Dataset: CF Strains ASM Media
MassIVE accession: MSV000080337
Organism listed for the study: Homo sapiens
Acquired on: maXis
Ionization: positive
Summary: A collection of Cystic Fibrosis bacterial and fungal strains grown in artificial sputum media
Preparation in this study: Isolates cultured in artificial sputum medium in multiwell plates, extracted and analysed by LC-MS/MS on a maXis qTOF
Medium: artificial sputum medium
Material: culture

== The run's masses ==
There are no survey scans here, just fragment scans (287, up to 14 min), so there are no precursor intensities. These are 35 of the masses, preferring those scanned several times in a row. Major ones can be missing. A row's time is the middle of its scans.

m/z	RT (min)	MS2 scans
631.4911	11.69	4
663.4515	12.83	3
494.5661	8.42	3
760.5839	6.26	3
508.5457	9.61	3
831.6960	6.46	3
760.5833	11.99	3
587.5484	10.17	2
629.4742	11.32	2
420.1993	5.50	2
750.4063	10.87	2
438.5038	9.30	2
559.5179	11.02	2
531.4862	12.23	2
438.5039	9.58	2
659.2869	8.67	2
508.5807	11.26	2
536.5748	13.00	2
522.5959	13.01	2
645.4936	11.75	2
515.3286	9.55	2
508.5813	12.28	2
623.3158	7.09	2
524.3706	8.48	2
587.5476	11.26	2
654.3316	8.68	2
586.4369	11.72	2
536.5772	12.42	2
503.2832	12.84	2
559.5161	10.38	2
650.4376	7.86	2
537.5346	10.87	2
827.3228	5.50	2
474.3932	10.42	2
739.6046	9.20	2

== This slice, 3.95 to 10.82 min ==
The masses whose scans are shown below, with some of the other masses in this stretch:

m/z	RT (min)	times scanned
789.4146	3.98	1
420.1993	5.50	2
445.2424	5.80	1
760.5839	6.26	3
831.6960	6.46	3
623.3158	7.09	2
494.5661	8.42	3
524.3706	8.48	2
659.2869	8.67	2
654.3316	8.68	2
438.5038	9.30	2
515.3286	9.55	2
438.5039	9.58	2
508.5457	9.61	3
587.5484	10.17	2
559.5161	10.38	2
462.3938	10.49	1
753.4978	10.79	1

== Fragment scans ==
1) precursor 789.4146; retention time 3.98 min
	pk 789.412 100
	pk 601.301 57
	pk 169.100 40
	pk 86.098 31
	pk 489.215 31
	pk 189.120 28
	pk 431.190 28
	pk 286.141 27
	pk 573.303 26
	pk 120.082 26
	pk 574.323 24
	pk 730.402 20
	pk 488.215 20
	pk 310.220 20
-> Low-mass fragments fit 120.082 C8H10N+.

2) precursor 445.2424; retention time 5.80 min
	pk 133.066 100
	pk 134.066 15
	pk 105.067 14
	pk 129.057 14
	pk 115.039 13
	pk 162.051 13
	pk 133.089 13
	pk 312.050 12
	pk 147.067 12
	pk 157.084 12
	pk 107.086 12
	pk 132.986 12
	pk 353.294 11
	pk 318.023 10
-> Low-mass fragments fit 115.039 C5H7O3+, 107.086 C8H11+.

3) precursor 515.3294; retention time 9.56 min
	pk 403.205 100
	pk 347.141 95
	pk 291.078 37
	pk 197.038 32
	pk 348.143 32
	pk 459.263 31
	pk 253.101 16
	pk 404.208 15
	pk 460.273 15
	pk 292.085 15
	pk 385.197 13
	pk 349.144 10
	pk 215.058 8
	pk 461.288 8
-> C31H48O4P+; most likely C31H47O4P as [M+H]+. No structure assigned. (p = 0.84).
Chance of each structure for C31H47O4P [M+H]+:
  CC(=O)CP(=O)(Oc1ccc(C(C)(C)C)cc1C(C)(C)C)Oc1ccc(C(C)(C)C)cc1C(C)(C)C (in silico): 6%
  CC(C)(C)c1cc2c(c(C(C)(C)C)c1)OP(=O)(O)Oc1c(cc(C(C)(C)C)cc1C(C)(C)C)CCC2: 6%
  something else: 88%
Peak formulas, by exact mass:
  m/z 291.078 C15H16O4P+
  m/z 347.141 C19H24O4P+
  m/z 403.205 C23H32O4P+
  m/z 459.263 C27H40O4P+ loss of C4H8

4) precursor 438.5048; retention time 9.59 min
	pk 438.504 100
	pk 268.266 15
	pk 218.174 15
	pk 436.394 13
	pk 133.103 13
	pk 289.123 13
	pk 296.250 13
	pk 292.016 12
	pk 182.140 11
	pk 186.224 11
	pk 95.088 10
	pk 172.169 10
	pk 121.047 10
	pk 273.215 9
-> Best ion formula, uncertain: C30H64N+. This scan alone may not settle the call. Much of the strong signal is not assigned to this ion.

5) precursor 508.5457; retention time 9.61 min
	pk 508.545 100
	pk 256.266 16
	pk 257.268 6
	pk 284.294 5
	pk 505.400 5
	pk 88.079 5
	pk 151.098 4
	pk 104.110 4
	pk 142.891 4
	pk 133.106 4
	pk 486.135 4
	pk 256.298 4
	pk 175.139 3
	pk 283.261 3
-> Best ion formula, uncertain: C34H70NO+.

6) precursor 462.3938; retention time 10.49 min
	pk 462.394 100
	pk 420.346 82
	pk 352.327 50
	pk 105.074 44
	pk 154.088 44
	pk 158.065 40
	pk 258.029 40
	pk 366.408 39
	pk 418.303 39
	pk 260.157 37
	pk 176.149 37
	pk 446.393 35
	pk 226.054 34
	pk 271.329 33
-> Best ion formula, uncertain: C27H53NNaO3+. This ion alone may not settle the call. Much of the strong signal is not assigned to this ion.

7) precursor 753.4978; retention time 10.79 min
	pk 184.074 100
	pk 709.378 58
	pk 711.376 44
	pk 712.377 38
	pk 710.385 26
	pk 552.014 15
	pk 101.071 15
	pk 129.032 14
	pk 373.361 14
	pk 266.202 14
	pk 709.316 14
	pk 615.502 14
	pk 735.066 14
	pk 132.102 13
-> Low-mass fragments fit 101.071 C4H9N2O+.

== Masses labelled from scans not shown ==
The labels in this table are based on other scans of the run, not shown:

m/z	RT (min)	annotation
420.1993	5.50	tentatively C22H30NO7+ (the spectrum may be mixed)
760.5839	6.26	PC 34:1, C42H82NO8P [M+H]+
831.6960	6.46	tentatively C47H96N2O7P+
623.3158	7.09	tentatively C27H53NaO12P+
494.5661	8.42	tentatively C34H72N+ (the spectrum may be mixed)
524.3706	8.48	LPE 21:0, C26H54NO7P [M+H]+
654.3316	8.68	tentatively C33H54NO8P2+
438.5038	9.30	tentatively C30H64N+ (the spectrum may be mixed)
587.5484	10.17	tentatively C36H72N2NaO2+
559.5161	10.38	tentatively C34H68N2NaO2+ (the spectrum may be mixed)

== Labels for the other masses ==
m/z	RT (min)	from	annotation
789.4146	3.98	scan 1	not assigned
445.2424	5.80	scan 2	not assigned
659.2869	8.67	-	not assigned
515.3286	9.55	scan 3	probably C31H47O4P [M+H]+
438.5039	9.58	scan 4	tentatively C30H64N+ (the spectrum may be mixed)
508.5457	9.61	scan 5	tentatively C34H70NO+
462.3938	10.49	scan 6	tentatively C27H53NNaO3+ (the spectrum may be mixed)
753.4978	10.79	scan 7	not assigned